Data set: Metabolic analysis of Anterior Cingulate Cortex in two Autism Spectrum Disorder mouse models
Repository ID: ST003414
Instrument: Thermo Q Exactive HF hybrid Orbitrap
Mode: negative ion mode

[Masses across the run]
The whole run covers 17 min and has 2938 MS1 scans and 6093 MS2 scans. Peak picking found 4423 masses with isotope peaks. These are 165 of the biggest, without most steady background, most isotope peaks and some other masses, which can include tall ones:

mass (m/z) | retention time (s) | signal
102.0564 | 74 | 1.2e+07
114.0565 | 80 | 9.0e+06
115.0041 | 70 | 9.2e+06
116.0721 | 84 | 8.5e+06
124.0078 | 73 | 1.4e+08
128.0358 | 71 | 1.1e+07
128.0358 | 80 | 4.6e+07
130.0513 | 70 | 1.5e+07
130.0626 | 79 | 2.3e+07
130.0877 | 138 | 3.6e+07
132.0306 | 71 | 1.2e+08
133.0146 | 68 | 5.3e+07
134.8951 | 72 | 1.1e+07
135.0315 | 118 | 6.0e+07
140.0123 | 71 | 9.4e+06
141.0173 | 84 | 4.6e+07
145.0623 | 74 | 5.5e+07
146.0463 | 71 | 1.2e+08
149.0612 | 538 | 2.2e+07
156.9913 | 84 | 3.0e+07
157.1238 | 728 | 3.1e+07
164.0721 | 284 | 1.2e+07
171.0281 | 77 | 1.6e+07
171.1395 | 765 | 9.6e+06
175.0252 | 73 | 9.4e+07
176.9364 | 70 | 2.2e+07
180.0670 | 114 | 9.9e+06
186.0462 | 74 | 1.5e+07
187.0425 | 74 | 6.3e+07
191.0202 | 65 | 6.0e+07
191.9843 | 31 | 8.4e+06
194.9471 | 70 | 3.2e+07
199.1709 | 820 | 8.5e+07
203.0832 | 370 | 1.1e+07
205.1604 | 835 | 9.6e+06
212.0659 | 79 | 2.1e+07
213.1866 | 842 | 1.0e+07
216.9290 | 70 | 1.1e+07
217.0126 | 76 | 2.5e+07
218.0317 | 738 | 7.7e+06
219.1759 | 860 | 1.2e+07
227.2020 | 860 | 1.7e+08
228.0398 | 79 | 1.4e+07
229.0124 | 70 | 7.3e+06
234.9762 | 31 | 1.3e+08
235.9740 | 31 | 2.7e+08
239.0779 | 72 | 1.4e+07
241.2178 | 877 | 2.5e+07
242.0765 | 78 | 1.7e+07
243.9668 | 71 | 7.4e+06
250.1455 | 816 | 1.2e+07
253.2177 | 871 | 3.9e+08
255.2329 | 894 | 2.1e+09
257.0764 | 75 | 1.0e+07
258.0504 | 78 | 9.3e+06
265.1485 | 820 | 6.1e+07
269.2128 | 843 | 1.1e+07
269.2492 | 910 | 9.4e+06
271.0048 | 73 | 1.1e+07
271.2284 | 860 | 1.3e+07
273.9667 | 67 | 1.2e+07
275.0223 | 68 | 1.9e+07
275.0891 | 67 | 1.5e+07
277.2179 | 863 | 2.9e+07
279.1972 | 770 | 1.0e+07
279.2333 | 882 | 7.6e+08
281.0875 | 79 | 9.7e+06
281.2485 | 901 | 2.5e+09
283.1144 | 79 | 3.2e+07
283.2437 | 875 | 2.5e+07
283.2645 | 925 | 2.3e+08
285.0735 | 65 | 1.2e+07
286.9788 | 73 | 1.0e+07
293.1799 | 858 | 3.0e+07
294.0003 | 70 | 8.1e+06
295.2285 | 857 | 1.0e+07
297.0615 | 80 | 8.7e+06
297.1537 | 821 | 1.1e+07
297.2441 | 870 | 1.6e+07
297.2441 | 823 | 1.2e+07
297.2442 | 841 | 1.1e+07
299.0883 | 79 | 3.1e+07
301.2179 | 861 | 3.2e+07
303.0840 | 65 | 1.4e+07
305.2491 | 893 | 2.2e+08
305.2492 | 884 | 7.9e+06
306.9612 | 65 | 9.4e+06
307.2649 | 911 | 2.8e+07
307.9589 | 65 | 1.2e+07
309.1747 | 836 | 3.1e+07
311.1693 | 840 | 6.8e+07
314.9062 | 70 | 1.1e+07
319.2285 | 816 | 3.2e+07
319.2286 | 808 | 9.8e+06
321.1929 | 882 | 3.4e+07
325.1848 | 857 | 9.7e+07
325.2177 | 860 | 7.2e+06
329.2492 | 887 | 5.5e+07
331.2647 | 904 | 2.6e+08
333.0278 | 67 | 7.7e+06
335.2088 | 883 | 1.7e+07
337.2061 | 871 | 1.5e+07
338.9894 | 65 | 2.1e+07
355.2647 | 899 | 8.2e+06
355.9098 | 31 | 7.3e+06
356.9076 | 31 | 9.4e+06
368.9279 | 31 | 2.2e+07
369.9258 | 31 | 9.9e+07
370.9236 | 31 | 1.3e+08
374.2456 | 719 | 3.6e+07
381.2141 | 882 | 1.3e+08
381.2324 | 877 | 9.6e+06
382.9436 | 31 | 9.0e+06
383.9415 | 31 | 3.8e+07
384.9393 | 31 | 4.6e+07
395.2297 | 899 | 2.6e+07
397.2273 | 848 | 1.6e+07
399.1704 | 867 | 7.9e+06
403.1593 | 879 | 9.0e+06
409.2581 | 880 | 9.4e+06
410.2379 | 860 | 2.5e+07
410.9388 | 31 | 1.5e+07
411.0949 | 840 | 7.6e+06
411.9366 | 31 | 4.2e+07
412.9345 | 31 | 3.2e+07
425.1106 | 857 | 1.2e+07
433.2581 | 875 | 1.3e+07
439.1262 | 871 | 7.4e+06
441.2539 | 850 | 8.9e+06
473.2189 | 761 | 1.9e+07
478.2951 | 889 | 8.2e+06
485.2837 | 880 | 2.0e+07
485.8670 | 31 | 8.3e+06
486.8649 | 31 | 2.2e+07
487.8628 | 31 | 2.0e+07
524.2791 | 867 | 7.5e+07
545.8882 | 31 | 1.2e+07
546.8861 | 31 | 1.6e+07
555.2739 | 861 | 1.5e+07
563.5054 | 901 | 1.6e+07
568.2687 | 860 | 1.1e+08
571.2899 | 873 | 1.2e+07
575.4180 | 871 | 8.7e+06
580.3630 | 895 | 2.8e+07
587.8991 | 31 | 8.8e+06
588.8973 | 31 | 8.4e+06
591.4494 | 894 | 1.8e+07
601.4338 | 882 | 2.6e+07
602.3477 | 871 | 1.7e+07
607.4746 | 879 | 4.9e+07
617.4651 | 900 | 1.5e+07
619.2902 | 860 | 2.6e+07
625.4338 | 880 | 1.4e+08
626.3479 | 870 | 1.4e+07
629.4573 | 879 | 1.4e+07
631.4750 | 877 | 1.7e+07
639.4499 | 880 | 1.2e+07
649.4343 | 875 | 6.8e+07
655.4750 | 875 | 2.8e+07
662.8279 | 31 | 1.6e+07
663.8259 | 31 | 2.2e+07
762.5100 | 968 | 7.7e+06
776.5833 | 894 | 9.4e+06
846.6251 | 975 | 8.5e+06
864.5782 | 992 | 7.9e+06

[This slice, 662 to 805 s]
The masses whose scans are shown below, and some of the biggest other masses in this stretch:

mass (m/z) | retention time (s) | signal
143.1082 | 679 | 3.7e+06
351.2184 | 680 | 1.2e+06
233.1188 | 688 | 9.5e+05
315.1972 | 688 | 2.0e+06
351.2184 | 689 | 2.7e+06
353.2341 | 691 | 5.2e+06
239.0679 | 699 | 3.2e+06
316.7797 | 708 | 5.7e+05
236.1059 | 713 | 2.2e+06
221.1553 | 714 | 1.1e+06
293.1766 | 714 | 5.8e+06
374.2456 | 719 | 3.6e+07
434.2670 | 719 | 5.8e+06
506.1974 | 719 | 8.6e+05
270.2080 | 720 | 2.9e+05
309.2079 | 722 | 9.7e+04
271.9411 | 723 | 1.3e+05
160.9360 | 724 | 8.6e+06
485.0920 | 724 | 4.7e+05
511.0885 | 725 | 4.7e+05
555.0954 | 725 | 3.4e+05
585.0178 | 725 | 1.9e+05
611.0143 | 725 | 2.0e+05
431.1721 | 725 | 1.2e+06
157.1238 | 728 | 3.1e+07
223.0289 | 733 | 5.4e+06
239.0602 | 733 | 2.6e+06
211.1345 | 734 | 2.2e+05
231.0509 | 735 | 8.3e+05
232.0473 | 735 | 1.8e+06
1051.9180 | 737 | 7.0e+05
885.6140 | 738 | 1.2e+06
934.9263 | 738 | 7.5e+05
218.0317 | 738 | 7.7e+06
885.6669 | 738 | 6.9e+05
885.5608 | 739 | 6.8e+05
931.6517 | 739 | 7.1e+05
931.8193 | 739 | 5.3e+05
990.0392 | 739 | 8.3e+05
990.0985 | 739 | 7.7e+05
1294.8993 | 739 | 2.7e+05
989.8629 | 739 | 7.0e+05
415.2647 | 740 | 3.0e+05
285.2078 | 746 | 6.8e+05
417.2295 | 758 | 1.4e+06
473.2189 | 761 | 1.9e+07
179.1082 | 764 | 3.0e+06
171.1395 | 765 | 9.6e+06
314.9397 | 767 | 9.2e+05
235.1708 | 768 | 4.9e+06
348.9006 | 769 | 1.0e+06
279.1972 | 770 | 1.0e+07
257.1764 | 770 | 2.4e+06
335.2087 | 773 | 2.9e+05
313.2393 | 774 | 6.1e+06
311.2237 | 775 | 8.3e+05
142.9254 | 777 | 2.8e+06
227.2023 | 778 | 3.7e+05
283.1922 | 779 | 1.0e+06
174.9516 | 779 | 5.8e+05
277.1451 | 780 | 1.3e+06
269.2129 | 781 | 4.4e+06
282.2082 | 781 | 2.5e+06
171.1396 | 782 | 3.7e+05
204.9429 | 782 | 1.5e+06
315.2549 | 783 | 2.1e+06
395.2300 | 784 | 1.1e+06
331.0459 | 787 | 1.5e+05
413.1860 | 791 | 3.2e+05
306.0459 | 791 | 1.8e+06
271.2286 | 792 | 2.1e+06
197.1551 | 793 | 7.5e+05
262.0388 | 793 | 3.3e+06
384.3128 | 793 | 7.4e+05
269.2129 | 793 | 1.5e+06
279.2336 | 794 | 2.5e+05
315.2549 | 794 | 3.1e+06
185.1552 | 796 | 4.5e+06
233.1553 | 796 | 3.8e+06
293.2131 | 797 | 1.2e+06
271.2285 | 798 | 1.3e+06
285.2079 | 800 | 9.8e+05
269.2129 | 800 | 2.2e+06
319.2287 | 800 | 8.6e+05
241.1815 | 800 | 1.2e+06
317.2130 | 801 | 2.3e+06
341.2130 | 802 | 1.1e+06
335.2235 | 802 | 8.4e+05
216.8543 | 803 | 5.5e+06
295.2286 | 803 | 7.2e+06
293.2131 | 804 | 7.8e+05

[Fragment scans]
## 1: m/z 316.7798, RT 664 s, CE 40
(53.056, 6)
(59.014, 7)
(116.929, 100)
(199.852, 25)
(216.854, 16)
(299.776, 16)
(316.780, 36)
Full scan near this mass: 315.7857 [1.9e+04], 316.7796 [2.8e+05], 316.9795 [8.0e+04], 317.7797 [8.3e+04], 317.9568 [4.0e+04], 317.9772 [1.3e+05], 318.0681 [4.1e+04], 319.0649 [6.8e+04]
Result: Reads as inorganic or metal-containing ion.

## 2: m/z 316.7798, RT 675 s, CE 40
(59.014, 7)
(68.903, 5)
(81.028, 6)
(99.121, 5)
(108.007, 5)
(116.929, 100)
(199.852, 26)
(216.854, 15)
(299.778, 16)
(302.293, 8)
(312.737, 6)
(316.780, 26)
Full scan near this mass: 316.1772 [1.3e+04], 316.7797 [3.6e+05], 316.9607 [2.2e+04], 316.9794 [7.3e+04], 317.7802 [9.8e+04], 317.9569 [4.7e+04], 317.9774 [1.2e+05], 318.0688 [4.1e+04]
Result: Reads as inorganic or metal-containing ion.

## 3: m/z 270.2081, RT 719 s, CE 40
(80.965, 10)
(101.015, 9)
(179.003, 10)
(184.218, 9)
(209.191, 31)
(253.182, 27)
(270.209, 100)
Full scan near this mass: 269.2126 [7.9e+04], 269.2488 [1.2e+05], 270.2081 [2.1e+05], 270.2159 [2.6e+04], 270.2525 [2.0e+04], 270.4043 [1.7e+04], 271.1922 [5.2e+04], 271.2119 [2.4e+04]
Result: Ion formula C15H28NO3-; adduct and structure open.
Assigned peaks: 209.191: C14H25O- loss of CH3NO2; 253.182: C15H25O3- loss of NH3; 270.209: C15H28NO3- (precursor)

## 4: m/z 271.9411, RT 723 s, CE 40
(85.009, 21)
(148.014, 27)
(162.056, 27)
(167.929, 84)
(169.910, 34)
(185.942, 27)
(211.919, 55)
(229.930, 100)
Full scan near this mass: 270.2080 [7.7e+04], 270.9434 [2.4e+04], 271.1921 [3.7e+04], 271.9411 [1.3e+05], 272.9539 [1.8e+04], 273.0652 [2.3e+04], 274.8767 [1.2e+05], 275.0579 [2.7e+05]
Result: Reads as inorganic or metal-containing ion.

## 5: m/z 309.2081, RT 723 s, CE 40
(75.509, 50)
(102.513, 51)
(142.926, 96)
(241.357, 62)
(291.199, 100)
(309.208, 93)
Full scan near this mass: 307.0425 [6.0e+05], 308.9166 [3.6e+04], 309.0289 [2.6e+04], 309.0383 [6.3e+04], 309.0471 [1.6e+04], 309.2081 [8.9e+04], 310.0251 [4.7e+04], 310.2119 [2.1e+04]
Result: Ion formula probably C18H29O4-. This scan alone may not settle the call. Much of the strong signal is not assigned to this ion. The spectrum may be mixed.

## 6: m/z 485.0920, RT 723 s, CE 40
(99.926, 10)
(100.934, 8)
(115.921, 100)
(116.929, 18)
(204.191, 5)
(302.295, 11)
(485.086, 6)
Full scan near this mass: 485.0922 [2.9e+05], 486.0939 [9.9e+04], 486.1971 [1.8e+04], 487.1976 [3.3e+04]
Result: Reads as inorganic or metal-containing ion.

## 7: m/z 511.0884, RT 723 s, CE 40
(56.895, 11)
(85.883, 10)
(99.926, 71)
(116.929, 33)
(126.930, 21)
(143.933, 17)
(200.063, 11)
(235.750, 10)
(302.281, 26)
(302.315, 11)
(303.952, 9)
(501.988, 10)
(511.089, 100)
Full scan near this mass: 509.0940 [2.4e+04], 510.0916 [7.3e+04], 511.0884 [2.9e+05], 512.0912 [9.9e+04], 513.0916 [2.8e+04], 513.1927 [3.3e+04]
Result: Reads as inorganic or metal-containing ion.

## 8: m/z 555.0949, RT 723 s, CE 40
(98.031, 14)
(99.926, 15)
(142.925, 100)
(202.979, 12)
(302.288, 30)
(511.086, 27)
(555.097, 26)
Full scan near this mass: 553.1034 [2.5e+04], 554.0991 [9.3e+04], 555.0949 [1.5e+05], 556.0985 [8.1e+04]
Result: Reads as inorganic or metal-containing ion. This scan alone may not settle the call.

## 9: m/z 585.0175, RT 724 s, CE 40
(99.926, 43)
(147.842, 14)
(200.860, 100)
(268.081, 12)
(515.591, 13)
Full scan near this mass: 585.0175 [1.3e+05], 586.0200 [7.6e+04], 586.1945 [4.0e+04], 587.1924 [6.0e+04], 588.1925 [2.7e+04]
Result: Reads as inorganic or metal-containing ion.

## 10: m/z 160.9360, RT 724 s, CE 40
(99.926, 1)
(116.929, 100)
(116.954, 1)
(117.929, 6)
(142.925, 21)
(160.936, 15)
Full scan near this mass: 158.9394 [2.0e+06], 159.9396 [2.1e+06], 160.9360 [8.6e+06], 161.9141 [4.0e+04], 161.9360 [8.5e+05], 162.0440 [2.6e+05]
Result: Reads as inorganic or metal-containing ion.

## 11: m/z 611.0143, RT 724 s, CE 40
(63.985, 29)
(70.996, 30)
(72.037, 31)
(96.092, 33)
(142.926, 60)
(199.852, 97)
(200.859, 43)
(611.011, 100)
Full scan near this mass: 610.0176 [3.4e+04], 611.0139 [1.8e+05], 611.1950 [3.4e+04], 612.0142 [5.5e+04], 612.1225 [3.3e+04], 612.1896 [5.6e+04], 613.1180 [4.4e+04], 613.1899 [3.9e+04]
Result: Reads as inorganic or metal-containing ion.

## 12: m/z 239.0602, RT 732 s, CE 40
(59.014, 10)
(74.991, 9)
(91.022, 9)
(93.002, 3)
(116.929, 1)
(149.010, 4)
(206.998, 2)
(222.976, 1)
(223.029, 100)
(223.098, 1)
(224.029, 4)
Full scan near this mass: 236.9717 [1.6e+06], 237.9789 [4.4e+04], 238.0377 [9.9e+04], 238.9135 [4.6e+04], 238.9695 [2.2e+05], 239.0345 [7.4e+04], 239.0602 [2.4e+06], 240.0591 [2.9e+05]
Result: Ion C8H15O6S-; neutral C8H16O6S, RDBE 1; structure open.
Assigned peaks: 59.014: C2H3O2- loss of C6H12O4S; 74.991: C2H3OS- loss of C6H12O5; 91.022: C3H7OS- loss of C5H8O5; 149.010: C4H5O6- loss of C4H10S; 223.029: C7H11O6S- loss of CH4

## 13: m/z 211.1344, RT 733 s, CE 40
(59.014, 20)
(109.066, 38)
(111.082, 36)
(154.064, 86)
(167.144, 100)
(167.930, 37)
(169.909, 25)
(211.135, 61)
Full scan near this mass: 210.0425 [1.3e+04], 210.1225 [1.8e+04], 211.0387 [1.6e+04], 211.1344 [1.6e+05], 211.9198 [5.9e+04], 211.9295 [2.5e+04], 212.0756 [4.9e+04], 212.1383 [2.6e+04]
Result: C12H19O3-; most likely C12H20O3 as [M-H]-. No structure assigned.
Assigned peaks: 59.014: C2H3O2- loss of C10H16O; 109.066: C7H9O- loss of C5H10O2; 111.082: C7H11O- loss of C5H8O2; 154.064: C8H10O3-•; 167.144: C11H19O- loss of CO2; 211.135: C12H19O3- (precursor)
Structure candidates for C12H20O3 [M-H]-, most likely first: 3,3-dibutyloxolane-2,5-dione, CCCCC1(CCCC)CC(=O)OC1=O: 9%; 3,4-ditert-butyloxolane-2,5-dione, CC(C)(C)C1C(=O)OC(=O)C1C(C)(C)C: 6%; 3,3-bis(2-methylpropyl)oxolane-2,5-dione, CC(C)CC1(CC(C)C)CC(=O)OC1=O: 5%; none of these: 80%

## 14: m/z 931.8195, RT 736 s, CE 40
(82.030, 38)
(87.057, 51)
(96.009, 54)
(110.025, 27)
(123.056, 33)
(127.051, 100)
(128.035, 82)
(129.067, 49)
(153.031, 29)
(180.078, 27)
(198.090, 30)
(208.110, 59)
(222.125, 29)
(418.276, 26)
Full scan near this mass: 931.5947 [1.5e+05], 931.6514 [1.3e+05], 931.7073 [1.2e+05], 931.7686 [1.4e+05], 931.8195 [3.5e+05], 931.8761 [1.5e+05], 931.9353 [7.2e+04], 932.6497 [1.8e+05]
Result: No formula scored well. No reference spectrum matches. The spectrum may be mixed.

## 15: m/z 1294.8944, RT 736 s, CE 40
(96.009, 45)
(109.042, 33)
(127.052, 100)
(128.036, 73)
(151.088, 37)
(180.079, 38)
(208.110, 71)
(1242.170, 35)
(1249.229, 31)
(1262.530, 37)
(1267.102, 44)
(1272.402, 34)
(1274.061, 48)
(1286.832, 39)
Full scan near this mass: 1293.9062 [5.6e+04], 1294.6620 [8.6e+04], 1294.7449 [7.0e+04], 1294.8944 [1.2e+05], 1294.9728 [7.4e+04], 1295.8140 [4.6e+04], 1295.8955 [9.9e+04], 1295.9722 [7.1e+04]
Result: No formula scored well. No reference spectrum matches. The spectrum may be mixed.

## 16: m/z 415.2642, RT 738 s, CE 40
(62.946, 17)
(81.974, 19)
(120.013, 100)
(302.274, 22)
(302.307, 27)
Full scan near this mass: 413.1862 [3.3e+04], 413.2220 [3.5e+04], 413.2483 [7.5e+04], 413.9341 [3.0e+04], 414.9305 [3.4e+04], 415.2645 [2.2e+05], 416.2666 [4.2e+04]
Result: Tentative formulas, best first: C21H39N2O4S- 0.16. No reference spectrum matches.

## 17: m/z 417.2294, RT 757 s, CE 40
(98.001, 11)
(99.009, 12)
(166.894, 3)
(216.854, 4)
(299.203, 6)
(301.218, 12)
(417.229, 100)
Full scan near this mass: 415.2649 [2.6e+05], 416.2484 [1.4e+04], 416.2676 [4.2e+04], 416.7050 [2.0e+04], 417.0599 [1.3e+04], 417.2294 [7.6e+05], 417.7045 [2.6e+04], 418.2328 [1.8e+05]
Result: C24H33O6-; most likely C24H34O6 as [M-H]-. No structure assigned.
Assigned peaks: 98.001: C4H2O3-•; 99.009: C4H3O3-; 301.218: C20H29O2- loss of C4H4O4; 417.229: C24H33O6- (precursor)
Structure candidates for C24H34O6 [M-H]-, most likely first: CC(C)C1=CC23CCC4C(C)(C(=O)O)CCCC4(C)C2CC1C(C(=O)O)C3C(=O)O: 43%; CC(C)C1=CC23CCC4C(C)(C(=O)O)CCCC4(C)C2CC1C(OC=O)C3C(=O)O: 5%; none of these: 52%

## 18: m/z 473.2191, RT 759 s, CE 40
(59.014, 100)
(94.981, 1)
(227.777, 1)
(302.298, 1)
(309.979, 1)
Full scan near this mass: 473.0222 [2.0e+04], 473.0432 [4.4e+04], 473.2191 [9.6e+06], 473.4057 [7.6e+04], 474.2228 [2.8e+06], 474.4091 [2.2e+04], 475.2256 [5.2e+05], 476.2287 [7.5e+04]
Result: Ion formula probably C26H33O8-.
Assigned peaks: 59.014: C2H3O2-
Structure candidates for C24H30O6 [M+CH3COO]-, most likely first: CC(=O)OCC(=O)C1(O)C(C)CC2C3CCC4=CC(=O)C=CC4(C)C3C(=O)CC21C: 13%; none of these: 87%

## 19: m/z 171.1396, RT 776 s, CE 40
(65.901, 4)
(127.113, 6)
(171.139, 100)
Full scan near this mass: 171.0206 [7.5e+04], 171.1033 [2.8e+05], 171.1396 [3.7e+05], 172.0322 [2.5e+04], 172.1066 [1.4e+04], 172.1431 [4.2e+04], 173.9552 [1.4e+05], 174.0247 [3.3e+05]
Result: C10H19O2-; most likely C10H20O2 as [M-H]-. No structure assigned. This scan alone may not settle the call.
Assigned peaks: 127.113: C8H15O- loss of C2H4O; 171.139: C10H19O2- (precursor)

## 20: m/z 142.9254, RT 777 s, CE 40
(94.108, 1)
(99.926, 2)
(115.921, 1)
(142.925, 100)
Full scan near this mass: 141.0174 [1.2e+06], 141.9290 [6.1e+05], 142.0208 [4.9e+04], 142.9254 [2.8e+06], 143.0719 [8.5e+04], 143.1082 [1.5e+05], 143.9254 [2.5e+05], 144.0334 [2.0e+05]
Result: Ion formula probably C3BrN2-. This scan alone may not settle the call.

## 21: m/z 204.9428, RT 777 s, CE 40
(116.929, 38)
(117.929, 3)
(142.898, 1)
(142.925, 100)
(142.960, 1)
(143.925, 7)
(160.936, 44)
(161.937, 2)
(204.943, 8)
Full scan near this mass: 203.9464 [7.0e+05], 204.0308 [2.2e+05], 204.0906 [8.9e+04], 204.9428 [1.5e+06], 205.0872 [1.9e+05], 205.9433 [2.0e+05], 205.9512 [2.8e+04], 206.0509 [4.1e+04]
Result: Reads as inorganic or metal-containing ion.

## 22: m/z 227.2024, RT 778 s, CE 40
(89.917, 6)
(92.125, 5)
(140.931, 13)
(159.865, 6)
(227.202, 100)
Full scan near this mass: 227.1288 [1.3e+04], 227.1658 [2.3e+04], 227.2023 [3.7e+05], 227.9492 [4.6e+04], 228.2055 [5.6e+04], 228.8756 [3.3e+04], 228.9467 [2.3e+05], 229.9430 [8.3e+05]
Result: Ion formula probably C14H27O2-.

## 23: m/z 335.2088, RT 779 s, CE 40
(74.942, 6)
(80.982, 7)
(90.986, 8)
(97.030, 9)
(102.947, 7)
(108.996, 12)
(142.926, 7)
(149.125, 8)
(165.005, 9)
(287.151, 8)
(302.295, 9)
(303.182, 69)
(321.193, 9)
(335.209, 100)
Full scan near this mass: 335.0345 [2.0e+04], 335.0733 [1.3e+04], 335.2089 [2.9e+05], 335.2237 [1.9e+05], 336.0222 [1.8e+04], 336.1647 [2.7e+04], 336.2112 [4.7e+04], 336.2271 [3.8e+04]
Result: Losses from the precursor: CH4O to 303.182. Tentative formulas, best first: C16H31O7- 0.32. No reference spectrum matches.

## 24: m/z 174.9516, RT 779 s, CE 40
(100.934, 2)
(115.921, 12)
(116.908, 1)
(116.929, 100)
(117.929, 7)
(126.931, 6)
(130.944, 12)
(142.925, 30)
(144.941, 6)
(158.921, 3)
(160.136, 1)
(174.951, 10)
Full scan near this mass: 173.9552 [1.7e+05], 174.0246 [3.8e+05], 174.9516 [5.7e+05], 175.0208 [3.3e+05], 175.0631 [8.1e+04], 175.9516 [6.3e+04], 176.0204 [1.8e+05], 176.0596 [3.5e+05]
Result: Reads as inorganic or metal-containing ion.

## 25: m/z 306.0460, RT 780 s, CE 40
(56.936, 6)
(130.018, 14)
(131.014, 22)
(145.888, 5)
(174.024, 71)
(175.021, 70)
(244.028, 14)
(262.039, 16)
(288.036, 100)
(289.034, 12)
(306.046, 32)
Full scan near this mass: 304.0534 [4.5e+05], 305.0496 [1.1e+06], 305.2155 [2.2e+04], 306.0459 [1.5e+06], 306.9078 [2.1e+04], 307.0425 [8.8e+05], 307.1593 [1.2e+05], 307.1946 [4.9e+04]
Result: Losses from the precursor: H2O to 288.036. Tentative formulas, best first: C14H10ClFN3O2- 0.18. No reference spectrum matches.

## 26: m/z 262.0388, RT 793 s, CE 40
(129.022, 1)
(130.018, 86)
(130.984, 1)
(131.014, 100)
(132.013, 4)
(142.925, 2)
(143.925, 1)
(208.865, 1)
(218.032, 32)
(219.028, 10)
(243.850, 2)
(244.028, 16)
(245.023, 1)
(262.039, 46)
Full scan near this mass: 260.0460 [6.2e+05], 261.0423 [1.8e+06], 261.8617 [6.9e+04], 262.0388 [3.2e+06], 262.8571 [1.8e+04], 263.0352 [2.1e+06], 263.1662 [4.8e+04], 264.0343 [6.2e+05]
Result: Reads as metal adduct ion.

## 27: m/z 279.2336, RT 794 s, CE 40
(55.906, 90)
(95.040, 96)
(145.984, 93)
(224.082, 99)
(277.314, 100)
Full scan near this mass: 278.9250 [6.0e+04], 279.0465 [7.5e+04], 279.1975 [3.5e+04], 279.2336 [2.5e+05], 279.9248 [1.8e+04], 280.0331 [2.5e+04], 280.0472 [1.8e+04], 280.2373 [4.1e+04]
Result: Ion formula probably C18H31O2-. Much of the strong signal is not assigned to this ion.

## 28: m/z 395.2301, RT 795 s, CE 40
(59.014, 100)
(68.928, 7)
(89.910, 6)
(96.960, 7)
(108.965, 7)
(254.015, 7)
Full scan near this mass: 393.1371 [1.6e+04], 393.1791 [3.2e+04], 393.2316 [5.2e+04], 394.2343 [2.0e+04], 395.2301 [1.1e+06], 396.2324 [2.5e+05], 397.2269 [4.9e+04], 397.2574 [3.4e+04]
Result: Tentative formulas, best first: C18H35O9- 0.42. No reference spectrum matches.

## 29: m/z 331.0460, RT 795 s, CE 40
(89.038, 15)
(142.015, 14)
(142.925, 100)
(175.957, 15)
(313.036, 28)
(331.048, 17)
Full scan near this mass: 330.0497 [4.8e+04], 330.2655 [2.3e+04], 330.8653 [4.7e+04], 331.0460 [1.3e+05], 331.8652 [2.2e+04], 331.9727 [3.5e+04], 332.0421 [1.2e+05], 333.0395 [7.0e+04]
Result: Reads as inorganic or metal-containing ion. This scan alone may not settle the call.

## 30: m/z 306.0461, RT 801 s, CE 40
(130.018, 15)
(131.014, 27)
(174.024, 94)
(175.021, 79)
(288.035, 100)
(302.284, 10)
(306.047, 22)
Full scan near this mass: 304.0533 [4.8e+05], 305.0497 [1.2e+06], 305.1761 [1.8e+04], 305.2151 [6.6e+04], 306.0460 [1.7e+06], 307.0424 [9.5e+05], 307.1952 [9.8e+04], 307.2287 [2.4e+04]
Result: Losses from the precursor: H2O to 288.035. Tentative formulas, best first: C14H10ClFN3O2- 0.18. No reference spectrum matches.

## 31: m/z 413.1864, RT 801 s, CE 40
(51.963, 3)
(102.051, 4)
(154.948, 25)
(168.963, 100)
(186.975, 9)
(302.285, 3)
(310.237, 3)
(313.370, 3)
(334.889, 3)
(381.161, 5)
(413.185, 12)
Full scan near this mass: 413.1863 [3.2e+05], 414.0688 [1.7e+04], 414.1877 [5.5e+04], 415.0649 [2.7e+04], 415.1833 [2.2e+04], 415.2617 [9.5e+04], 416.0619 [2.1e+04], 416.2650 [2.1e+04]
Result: Tentative formulas, best first: C17H33O9S- 0.19. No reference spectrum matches.

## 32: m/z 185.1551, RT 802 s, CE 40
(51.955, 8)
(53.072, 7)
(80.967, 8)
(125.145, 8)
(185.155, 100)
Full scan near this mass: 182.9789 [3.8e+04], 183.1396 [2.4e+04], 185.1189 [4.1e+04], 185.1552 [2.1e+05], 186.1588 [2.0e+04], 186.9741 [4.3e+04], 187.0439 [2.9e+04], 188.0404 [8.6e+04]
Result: Ion formula C11H21O2-; adduct and structure open.

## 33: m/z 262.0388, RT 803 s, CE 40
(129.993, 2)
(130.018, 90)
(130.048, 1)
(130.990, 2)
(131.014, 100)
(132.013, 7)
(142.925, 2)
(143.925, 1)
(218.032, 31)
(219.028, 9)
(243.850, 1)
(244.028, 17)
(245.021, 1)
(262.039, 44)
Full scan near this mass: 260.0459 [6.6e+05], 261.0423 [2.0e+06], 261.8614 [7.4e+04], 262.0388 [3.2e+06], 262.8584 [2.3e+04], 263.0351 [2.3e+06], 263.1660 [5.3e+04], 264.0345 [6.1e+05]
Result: Reads as metal adduct ion.

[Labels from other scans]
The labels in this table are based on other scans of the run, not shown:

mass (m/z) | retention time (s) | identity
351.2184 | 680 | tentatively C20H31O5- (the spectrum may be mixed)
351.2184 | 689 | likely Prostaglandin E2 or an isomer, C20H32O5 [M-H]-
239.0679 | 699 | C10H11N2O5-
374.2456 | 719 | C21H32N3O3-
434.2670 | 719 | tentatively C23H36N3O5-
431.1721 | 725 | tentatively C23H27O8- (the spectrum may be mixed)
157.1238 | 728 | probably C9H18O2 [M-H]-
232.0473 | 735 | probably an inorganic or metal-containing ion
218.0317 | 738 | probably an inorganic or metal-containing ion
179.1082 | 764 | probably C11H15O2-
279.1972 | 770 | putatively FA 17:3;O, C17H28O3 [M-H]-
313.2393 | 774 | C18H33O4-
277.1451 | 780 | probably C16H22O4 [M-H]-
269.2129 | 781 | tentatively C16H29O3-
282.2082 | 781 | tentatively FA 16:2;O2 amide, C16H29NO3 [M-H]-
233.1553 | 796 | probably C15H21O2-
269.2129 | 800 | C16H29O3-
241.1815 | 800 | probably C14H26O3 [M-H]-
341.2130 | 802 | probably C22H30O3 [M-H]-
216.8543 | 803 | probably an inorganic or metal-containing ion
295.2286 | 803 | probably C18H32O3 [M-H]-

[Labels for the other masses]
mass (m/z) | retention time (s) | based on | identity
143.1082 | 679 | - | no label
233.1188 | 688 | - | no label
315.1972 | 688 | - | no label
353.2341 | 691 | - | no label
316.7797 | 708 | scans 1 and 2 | probably an inorganic or metal-containing ion
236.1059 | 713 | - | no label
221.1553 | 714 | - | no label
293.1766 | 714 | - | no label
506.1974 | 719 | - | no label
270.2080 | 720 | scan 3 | C15H28NO3-
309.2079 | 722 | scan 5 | tentatively C18H29O4- (the spectrum may be mixed)
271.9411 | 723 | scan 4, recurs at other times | probably an inorganic or metal-containing ion (perhaps background, or a peak's tail)
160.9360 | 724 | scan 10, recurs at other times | probably an inorganic or metal-containing ion (perhaps background, or a peak's tail)
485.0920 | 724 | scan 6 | probably an inorganic or metal-containing ion
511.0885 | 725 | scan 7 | probably an inorganic or metal-containing ion
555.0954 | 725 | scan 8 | probably an inorganic or metal-containing ion
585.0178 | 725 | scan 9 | probably an inorganic or metal-containing ion
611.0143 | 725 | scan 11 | probably an inorganic or metal-containing ion
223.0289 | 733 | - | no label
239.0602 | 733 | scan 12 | C8H15O6S-
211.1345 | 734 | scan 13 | probably C12H20O3 [M-H]-
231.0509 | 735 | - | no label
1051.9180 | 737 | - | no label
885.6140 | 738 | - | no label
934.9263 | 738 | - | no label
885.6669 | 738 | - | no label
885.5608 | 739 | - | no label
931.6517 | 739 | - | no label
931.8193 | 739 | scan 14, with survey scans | probably an isotope peak of 931.4841
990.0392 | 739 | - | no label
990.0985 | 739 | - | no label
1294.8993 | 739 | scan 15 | no label
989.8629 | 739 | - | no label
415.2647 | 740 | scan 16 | no label
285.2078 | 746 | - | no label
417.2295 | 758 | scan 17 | probably C24H34O6 [M-H]-
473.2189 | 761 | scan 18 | tentatively C26H33O8-
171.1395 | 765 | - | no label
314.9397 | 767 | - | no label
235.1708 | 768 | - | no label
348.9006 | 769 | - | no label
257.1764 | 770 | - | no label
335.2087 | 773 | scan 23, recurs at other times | no label (perhaps background, or a peak's tail)
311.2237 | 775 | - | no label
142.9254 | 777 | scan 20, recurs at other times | tentatively C3BrN2- (perhaps background, or a peak's tail)
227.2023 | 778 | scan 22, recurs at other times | tentatively C14H27O2- (perhaps background, or a peak's tail)
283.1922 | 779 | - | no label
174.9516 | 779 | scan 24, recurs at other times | probably an inorganic or metal-containing ion (perhaps background, or a peak's tail)
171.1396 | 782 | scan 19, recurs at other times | probably C10H20O2 [M-H]- (perhaps background, or a peak's tail)
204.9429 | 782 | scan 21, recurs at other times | probably an inorganic or metal-containing ion (perhaps background, or a peak's tail)
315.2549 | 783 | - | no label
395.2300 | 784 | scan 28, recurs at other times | no label (perhaps background, or a peak's tail)
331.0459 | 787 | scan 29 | probably an inorganic or metal-containing ion
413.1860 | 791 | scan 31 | no label
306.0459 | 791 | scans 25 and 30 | no label
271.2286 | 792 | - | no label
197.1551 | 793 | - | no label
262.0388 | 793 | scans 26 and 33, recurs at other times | probably a metal adduct ion (perhaps background, or a peak's tail)
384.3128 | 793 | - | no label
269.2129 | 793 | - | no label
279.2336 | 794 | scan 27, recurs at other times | tentatively C18H31O2- (the spectrum may be mixed) (perhaps background, or a peak's tail)
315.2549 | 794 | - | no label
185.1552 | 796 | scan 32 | probably C11H21O2-
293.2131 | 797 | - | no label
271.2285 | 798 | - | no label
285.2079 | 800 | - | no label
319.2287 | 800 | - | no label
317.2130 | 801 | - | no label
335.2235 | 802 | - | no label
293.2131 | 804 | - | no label